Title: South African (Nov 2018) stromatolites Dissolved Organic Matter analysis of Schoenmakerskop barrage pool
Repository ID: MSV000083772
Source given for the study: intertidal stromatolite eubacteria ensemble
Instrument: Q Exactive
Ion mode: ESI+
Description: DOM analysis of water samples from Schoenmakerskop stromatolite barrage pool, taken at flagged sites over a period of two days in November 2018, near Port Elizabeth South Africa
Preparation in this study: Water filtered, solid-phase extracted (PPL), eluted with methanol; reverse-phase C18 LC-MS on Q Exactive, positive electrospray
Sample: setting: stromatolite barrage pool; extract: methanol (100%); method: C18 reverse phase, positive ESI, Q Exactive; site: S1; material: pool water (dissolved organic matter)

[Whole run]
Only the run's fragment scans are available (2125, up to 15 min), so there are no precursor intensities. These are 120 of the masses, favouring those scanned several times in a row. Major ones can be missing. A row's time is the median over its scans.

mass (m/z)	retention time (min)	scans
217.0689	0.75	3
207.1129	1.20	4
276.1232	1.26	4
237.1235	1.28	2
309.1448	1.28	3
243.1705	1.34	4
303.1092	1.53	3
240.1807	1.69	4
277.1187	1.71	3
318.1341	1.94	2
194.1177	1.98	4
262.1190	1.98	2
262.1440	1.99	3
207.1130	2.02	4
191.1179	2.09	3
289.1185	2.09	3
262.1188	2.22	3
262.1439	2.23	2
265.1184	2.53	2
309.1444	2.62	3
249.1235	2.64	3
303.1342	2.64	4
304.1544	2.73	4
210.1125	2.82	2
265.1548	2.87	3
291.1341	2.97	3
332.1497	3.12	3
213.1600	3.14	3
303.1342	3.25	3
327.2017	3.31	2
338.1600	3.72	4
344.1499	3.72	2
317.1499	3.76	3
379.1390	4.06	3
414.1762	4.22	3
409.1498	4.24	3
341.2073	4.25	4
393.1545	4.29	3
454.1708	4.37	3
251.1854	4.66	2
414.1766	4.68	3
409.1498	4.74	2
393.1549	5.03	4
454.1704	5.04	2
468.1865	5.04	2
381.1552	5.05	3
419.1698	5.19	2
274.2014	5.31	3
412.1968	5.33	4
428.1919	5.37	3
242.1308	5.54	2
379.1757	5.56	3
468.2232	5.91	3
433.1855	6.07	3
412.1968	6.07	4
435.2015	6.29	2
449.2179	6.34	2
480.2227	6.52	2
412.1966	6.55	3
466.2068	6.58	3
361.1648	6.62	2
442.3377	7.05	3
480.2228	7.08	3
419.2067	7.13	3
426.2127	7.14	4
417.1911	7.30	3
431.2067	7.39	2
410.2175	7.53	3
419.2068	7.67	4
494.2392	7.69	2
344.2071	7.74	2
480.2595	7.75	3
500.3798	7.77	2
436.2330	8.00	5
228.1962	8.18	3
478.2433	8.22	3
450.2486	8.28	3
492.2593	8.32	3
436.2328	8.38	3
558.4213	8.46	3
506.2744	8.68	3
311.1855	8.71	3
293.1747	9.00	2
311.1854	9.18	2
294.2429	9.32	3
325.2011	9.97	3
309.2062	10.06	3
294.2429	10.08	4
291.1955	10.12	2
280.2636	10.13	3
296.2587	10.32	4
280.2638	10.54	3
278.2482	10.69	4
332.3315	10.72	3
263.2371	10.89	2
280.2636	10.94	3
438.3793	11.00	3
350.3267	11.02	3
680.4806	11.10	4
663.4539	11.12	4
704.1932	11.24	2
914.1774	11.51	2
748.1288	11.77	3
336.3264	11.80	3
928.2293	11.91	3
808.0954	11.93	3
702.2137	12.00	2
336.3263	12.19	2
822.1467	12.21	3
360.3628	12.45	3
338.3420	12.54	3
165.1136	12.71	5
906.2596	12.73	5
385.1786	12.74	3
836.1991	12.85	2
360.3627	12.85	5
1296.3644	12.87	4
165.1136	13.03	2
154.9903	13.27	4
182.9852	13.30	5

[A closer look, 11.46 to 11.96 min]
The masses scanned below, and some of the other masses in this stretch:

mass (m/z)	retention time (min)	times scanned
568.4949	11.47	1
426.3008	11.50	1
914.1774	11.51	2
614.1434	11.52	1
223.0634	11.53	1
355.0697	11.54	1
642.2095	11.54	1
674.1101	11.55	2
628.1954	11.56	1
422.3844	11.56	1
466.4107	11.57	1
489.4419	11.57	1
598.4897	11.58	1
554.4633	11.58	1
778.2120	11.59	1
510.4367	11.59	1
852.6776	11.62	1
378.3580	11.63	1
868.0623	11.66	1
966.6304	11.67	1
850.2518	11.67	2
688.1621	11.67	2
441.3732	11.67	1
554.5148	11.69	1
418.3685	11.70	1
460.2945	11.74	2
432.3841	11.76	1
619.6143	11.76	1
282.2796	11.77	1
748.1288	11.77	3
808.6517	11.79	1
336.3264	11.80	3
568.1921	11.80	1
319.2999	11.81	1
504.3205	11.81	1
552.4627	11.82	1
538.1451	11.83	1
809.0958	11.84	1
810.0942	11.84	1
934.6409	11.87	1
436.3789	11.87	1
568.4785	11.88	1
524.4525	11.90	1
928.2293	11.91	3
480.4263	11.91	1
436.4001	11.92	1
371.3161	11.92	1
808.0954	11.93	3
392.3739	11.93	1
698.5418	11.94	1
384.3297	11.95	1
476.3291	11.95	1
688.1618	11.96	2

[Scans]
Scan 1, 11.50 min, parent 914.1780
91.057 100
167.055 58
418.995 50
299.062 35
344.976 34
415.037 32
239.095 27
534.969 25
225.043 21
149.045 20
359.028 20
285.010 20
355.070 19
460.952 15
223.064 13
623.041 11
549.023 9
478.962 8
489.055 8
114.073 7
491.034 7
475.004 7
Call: Reads as siloxane background ion. Confidence 0.95.

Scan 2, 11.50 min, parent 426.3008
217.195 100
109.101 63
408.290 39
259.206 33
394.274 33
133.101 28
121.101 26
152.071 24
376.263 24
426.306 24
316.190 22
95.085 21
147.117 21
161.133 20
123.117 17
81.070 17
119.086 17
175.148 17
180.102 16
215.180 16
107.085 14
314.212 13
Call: Ion formula C27H40NO3+; adduct and structure open. Confidence 0.99. Class: Prenol lipids.
Peak assignments:
- m/z 81.070 C6H9+
- m/z 95.085 C7H11+
- m/z 107.085 C8H11+
- m/z 109.101 C8H13+
- m/z 119.086 C9H11+
- m/z 121.101 C9H13+
- m/z 123.117 C9H15+
- m/z 133.101 C10H13+
- m/z 147.117 C11H15+
- m/z 152.071 C8H10NO2+
- m/z 161.133 C12H17+
- m/z 175.148 C13H19+
- m/z 180.102 C10H14NO2+
- m/z 215.180 C16H23+
- m/z 217.195 C16H25+
- m/z 259.206 C18H27O+
- m/z 314.212 C20H28NO2+
- m/z 316.190 C19H26NO3+
- m/z 376.263 C26H34NO+
- m/z 394.274 C26H36NO2+
- m/z 408.290 C27H38NO2+

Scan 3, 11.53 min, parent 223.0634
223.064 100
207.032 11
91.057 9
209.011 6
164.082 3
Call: Reads as siloxane background ion. A better scan would help confirm this. Confidence 0.93.

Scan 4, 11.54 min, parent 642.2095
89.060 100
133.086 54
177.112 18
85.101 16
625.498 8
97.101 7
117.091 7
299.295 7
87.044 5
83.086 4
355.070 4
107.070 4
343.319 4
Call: Reads as siloxane background ion. A better scan would help confirm this. Confidence 0.92.

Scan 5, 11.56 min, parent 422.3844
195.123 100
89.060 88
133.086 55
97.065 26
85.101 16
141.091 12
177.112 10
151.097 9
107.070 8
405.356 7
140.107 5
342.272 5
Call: Likely formula C23H48O5 ([M+NH4]+, ion C23H52NO5+). Confidence 0.94. Class: Organooxygen compounds.
Peak assignments:
- m/z 85.101 C6H13+
- m/z 97.065 C6H9O+
- m/z 107.070 C4H11O3+
- m/z 141.091 C8H13O2+
- m/z 151.097 C6H15O4+
- m/z 195.123 C8H19O5+
- m/z 405.356 C23H49O5+
Structure candidates for C23H48O5 [M+NH4]+, most likely first:
- 2-[2-[2-(2-pentadecoxyethoxy)ethoxy]ethoxy]ethanol, CCCCCCCCCCCCCCCOCCOCCOCCOCCO, p=0.52
- something else, p=0.48

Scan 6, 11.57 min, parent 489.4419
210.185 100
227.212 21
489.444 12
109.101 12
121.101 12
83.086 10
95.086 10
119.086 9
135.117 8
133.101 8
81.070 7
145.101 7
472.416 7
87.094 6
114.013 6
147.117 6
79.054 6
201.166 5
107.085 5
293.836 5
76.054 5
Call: Ion formula C31H57N2O2+; adduct and structure open. Confidence 0.99.
Peak assignments:
- m/z 79.054 C6H7+
- m/z 81.070 C6H9+
- m/z 83.086 C6H11+
- m/z 95.086 C7H11+
- m/z 107.085 C8H11+
- m/z 109.101 C8H13+
- m/z 119.086 C9H11+
- m/z 121.101 C9H13+
- m/z 133.101 C10H13+
- m/z 135.117 C10H15+
- m/z 145.101 C11H13+
- m/z 147.117 C11H15+
- m/z 210.185 C13H24NO+
- m/z 227.212 C13H27N2O+
- m/z 472.416 C31H54NO2+
- m/z 489.444 C31H57N2O2+ (precursor)

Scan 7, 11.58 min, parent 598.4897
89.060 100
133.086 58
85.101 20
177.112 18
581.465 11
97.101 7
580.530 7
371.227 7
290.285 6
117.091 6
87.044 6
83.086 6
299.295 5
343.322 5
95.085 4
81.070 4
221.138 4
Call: Tentatively CCCCCCCCCCCCCCCOCCOCCOCCOCCOCCOCCOCCOCCO or a related isomer (C31H64O9, [M+NH4]+). Confidence 0.67. Class: Organooxygen compounds.
Peak assignments:
- m/z 81.070 C6H9+
- m/z 83.086 C6H11+
- m/z 85.101 C6H13+
- m/z 87.044 C4H7O2+
- m/z 95.085 C7H11+
- m/z 97.101 C7H13+
- m/z 117.091 C6H13O2+
- m/z 290.285 C20H36N+
- m/z 299.295 C19H39O2+
- m/z 371.227 C16H35O9+

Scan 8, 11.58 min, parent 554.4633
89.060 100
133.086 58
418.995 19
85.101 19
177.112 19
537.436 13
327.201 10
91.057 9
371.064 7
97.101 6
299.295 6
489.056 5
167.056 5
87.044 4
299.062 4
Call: Likely formula C29H60O8 ([M+NH4]+, ion C29H64NO8+). Confidence 0.99. Class: Organooxygen compounds.
Peak assignments:
- m/z 85.101 C6H13+
- m/z 87.044 C4H7O2+
- m/z 97.101 C7H13+
- m/z 167.056 C5H11O6+
- m/z 299.295 C19H39O2+
- m/z 327.201 C14H31O8+
- m/z 537.436 C29H61O8+
Structure candidates for C29H60O8 [M+NH4]+, most likely first:
- CCCCCCCCCCCCCCCOCCOCCOCCOCCOCCOCCOCCO, p=0.42
- something else, p=0.58

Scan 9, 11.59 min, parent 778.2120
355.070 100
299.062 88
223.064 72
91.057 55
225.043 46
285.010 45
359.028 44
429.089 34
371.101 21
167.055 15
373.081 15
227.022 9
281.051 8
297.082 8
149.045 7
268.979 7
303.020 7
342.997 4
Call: Reads as siloxane background ion. Confidence 0.95.

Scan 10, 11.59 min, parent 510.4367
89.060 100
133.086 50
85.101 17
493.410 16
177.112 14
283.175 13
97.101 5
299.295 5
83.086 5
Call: Tentatively CCCCCCCCCCCCCCCOCCOCCOCCOCCOCCOCCO or a related isomer (C27H56O7, [M+NH4]+). Confidence 0.51. Class: Organooxygen compounds.
Peak assignments:
- m/z 83.086 C6H11+
- m/z 85.101 C6H13+
- m/z 97.101 C7H13+
- m/z 283.175 C12H27O7+
- m/z 493.410 C27H57O7+

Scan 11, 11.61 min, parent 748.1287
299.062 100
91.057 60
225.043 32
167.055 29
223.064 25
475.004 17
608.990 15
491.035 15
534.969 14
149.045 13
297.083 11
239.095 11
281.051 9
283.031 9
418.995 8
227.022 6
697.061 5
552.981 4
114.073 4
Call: Reads as siloxane background ion. Confidence 0.95.

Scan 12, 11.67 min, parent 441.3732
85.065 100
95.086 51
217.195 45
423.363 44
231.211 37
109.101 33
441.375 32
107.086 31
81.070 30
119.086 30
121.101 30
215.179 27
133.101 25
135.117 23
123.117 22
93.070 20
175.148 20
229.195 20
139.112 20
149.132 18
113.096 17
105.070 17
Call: Ion formula C30H49O2+; adduct and structure open. Confidence 1.00. Class: Prenol lipids.
Peak assignments:
- m/z 81.070 C6H9+
- m/z 85.065 C5H9O+
- m/z 93.070 C7H9+
- m/z 95.086 C7H11+
- m/z 105.070 C8H9+
- m/z 107.086 C8H11+
- m/z 109.101 C8H13+
- m/z 113.096 C7H13O+
- m/z 119.086 C9H11+
- m/z 121.101 C9H13+
- m/z 123.117 C9H15+
- m/z 133.101 C10H13+
- m/z 135.117 C10H15+
- m/z 139.112 C9H15O+
- m/z 149.132 C11H17+
- m/z 175.148 C13H19+
- m/z 215.179 C16H23+
- m/z 217.195 C16H25+
- m/z 229.195 C17H25+
- m/z 231.211 C17H27+
- m/z 423.363 C30H47O+
- m/z 441.375 C30H49O2+ (precursor)

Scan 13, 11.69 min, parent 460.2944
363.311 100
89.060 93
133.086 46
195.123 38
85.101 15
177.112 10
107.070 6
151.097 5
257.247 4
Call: Likely CCCCCCCCCCCCOCCOCCOCCOCCOS(=O)(=O)O or a close isomer (C20H42O8S, [M+NH4]+). Confidence 0.75. Class: Organic sulfuric acids and derivatives.
Peak assignments:
- m/z 85.101 C6H13+
- m/z 89.060 C4H9O2+
- m/z 107.070 C4H11O3+
- m/z 133.086 C6H13O3+
- m/z 151.097 C6H15O4+
- m/z 177.112 C8H17O4+
- m/z 195.123 C8H19O5+
- m/z 257.247 C16H33O2+
- m/z 363.311 C20H43O5+

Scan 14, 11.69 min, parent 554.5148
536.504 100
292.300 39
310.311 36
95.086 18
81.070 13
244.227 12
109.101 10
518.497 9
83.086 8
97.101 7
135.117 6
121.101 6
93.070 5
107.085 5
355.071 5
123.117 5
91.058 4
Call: A weak lead: Cer 34:1;O3, C34H67NO4, [M+H]+. Confidence 0.69.
Peak assignments:
- m/z 81.070 C6H9+
- m/z 83.086 C6H11+
- m/z 93.070 C7H9+
- m/z 95.086 C7H11+
- m/z 97.101 C7H13+
- m/z 107.085 C8H11+
- m/z 109.101 C8H13+
- m/z 121.101 C9H13+
- m/z 123.117 C9H15+
- m/z 135.117 C10H15+
- m/z 244.227 C14H30NO2+
- m/z 292.300 C20H38N+
- m/z 310.311 C20H40NO+
- m/z 536.504 C34H66NO3+

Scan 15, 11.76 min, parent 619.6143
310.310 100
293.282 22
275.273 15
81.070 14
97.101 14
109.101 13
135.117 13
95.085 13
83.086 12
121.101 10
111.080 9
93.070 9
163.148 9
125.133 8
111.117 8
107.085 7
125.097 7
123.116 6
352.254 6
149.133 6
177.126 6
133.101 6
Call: Tentative composition C40H79N2O2+. Confidence 0.80. Class: Fatty Acyls.
Peak assignments:
- m/z 81.070 C6H9+
- m/z 83.086 C6H11+
- m/z 93.070 C7H9+
- m/z 95.085 C7H11+
- m/z 97.101 C7H13+
- m/z 107.085 C8H11+
- m/z 109.101 C8H13+
- m/z 111.080 C7H11O+
- m/z 111.117 C8H15+
- m/z 121.101 C9H13+
- m/z 123.116 C9H15+
- m/z 125.097 C8H13O+
- m/z 125.133 C9H17+
- m/z 133.101 C10H13+
- m/z 135.117 C10H15+
- m/z 149.133 C11H17+
- m/z 163.148 C12H19+
- m/z 177.126 C12H17O+
- m/z 275.273 C20H35+
- m/z 310.310 C20H40NO+

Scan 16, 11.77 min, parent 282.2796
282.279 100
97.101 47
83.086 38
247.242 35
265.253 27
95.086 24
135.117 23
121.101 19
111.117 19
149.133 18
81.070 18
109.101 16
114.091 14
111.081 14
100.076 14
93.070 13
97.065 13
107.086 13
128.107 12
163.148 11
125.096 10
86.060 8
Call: A weak lead: FA 18:1 amide, C18H35NO, [M+H]+. Confidence 0.64.
Peak assignments:
- m/z 81.070 C6H9+
- m/z 83.086 C6H11+
- m/z 86.060 C4H8NO+
- m/z 93.070 C7H9+
- m/z 95.086 C7H11+
- m/z 97.065 C6H9O+
- m/z 97.101 C7H13+
- m/z 100.076 C5H10NO+
- m/z 107.086 C8H11+
- m/z 109.101 C8H13+
- m/z 111.081 C7H11O+
- m/z 111.117 C8H15+
- m/z 114.091 C6H12NO+
- m/z 121.101 C9H13+
- m/z 125.096 C8H13O+
- m/z 128.107 C7H14NO+
- m/z 135.117 C10H15+
- m/z 149.133 C11H17+
- m/z 247.242 C18H31+
- m/z 265.253 C18H33O+
- m/z 282.279 C18H36NO+ (precursor)

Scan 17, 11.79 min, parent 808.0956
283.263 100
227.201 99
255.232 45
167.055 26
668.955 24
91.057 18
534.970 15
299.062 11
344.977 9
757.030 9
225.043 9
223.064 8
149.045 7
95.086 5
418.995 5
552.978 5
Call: Reads as siloxane background ion. A better scan would help confirm this. Confidence 0.93.

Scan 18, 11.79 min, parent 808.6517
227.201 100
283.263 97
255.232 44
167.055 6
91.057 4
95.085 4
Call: Tentatively CCCCCCCCCCCCCCCC(=O)OCCOCCOCCOCCOCCOCCOCCOCCOC(=O)CCCCCCCCCCC or a related isomer (C44H86O11, [M+NH4]+). Confidence 0.55. Class: Glycerolipids.
Peak assignments:
- m/z 95.085 C7H11+
- m/z 167.055 C5H11O6+
- m/z 227.201 C14H27O2+
- m/z 255.232 C16H31O2+
- m/z 283.263 C18H35O2+

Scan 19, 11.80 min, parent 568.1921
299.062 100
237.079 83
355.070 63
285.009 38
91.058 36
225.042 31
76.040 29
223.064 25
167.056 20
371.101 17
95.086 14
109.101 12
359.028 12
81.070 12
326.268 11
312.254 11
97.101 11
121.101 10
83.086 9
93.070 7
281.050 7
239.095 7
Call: Reads as siloxane background ion. Confidence 0.95.

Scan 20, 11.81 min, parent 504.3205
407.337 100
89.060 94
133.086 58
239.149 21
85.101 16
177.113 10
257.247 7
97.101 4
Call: Likely C12-alkyl-5-ethoxy-sulfate, CCCCCCCCCCCCOCCOCCOCCOCCOCCOS(=O)(=O)O or a close isomer (C22H46O9S, [M+NH4]+). Confidence 0.74. Class: Organic sulfuric acids and derivatives.
Peak assignments:
- m/z 85.101 C6H13+
- m/z 89.060 C4H9O2+
- m/z 97.101 C7H13+
- m/z 133.086 C6H13O3+
- m/z 177.113 C8H17O4+
- m/z 239.149 C10H23O6+
- m/z 257.247 C16H33O2+
- m/z 407.337 C22H47O6+

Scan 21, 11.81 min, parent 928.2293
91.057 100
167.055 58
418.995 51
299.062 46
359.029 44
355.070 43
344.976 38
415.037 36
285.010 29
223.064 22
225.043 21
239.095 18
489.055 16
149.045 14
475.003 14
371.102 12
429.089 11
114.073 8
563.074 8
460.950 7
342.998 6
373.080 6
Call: Reads as siloxane background ion. Confidence 0.95.

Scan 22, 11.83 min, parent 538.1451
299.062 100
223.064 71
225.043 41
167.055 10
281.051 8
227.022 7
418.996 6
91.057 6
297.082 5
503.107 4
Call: Reads as siloxane background ion. Confidence 0.95.

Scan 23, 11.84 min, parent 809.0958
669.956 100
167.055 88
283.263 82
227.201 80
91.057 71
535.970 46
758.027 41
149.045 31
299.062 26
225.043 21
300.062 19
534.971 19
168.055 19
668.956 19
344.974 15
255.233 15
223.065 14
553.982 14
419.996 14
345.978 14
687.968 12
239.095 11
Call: Fragments with one fitting formula: 168.055 C10H6N3+, 149.045 C5H9O5+.

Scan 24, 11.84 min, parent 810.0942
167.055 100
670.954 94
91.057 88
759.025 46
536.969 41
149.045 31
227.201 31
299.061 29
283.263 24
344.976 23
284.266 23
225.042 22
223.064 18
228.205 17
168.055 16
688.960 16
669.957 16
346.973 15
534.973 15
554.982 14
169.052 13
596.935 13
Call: Fragments with one fitting formula: 149.045 C5H9O5+.

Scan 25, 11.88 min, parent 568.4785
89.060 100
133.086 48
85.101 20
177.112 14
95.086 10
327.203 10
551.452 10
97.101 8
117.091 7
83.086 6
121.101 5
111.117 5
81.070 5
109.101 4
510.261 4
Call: Tentatively CCCCCCCCCCCCCCCCOCCOCCOCCOCCOCCOCCOCCO or a related isomer (C30H62O8, [M+NH4]+). Confidence 0.69. Class: Organooxygen compounds.
Peak assignments:
- m/z 81.070 C6H9+
- m/z 83.086 C6H11+
- m/z 85.101 C6H13+
- m/z 95.086 C7H11+
- m/z 97.101 C7H13+
- m/z 109.101 C8H13+
- m/z 111.117 C8H15+
- m/z 117.091 C6H13O2+
- m/z 121.101 C9H13+
- m/z 551.452 C30H63O8+

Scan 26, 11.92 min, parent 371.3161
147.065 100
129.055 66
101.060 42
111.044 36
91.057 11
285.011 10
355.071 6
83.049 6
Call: Likely Di(2-ethylhexyl) adipate, CCCCC(CC)COC(=O)CCCCC(=O)OCC(CC)CCCC (C22H42O4, [M+H]+). Confidence 0.74. Class: Fatty Acyls.
Peak assignments:
- m/z 83.049 C5H7O+
- m/z 101.060 C5H9O2+
- m/z 111.044 C6H7O2+
- m/z 129.055 C6H9O3+
- m/z 147.065 C6H11O4+
Structure candidates for C22H42O4 [M+H]+, most likely first:
- Di(2-ethylhexyl) adipate, CCCCC(CC)COC(=O)CCCCC(=O)OCC(CC)CCCC, p=0.74
- Dioctyl adipate, CCCCCCCCOC(=O)CCCCC(=O)OCCCCCCCC, p=0.07
- something else, p=0.19

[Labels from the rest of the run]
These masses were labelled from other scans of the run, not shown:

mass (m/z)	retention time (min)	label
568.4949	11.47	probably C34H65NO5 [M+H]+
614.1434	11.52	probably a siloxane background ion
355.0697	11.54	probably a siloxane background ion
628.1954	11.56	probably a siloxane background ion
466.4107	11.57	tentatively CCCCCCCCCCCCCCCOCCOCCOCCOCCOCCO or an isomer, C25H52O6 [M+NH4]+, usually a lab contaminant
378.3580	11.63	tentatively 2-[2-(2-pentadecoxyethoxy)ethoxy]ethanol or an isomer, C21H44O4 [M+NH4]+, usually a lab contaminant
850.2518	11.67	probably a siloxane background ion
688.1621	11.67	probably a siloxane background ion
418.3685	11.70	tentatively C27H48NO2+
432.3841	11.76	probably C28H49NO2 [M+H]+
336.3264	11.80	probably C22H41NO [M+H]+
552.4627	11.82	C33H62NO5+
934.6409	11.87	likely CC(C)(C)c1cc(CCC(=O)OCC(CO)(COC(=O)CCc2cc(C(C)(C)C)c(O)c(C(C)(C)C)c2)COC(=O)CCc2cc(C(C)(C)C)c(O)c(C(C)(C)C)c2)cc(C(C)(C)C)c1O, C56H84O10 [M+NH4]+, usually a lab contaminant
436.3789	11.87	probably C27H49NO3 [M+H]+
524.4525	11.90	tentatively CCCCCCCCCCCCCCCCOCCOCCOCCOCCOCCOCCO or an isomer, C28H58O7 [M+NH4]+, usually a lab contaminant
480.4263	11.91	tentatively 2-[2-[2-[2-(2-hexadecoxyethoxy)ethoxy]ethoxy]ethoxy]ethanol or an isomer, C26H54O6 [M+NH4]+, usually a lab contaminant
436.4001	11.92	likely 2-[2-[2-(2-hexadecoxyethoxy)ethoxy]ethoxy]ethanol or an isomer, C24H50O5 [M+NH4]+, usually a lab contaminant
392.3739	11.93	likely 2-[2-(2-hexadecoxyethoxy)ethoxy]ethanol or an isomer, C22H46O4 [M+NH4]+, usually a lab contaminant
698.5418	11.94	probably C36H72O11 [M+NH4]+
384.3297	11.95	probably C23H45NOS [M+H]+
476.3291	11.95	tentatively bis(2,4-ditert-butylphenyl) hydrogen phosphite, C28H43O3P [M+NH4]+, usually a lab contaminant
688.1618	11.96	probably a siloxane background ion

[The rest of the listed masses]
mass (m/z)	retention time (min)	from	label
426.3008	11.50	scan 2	C27H40NO3+
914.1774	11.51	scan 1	probably a siloxane background ion
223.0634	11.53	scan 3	probably a siloxane background ion
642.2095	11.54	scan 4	probably a siloxane background ion
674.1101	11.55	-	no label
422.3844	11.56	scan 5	probably C23H48O5 [M+NH4]+, in a PEG-type series, so probably a contaminant
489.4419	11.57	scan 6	C31H57N2O2+
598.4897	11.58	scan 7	tentatively CCCCCCCCCCCCCCCOCCOCCOCCOCCOCCOCCOCCOCCO or an isomer, C31H64O9 [M+NH4]+, usually a lab contaminant
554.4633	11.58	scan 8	probably C29H60O8 [M+NH4]+, in a PEG-type series, so probably a contaminant
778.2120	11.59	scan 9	probably a siloxane background ion
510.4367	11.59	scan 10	tentatively CCCCCCCCCCCCCCCOCCOCCOCCOCCOCCOCCO or an isomer, C27H56O7 [M+NH4]+, usually a lab contaminant
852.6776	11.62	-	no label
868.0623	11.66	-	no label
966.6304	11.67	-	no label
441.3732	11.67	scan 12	C30H49O2+
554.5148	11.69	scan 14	tentatively Cer 34:1;O3, C34H67NO4 [M+H]+
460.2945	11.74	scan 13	likely CCCCCCCCCCCCOCCOCCOCCOCCOS(=O)(=O)O or an isomer, C20H42O8S [M+NH4]+, usually a lab contaminant
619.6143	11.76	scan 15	tentatively C40H79N2O2+
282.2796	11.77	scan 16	tentatively FA 18:1 amide, C18H35NO [M+H]+, usually a lab contaminant
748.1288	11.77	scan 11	probably a siloxane background ion
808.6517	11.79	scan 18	tentatively CCCCCCCCCCCCCCCC(=O)OCCOCCOCCOCCOCCOCCOCCOCCOC(=O)CCCCCCCCCCC or an isomer, C44H86O11 [M+NH4]+, usually a lab contaminant
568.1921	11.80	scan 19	probably a siloxane background ion
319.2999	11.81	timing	probably [M+H-NH3]+ of the molecule that gives 336.3264 (C22H41NO)
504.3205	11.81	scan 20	likely C12-alkyl-5-ethoxy-sulfate or an isomer, C22H46O9S [M+NH4]+, usually a lab contaminant
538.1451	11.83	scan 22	probably a siloxane background ion
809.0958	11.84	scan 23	no label
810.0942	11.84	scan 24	no label
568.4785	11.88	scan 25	tentatively CCCCCCCCCCCCCCCCOCCOCCOCCOCCOCCOCCOCCO or an isomer, C30H62O8 [M+NH4]+, usually a lab contaminant
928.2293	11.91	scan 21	probably a siloxane background ion
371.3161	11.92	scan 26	likely Di(2-ethylhexyl) adipate, C22H42O4 [M+H]+, usually a lab contaminant
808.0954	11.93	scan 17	probably a siloxane background ion

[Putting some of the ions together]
- At 11.80 min, 2 masses probably come from one molecule, C22H41NO: 336.3264 [M+H]+ and 319.2999 [M+H-NH3]+.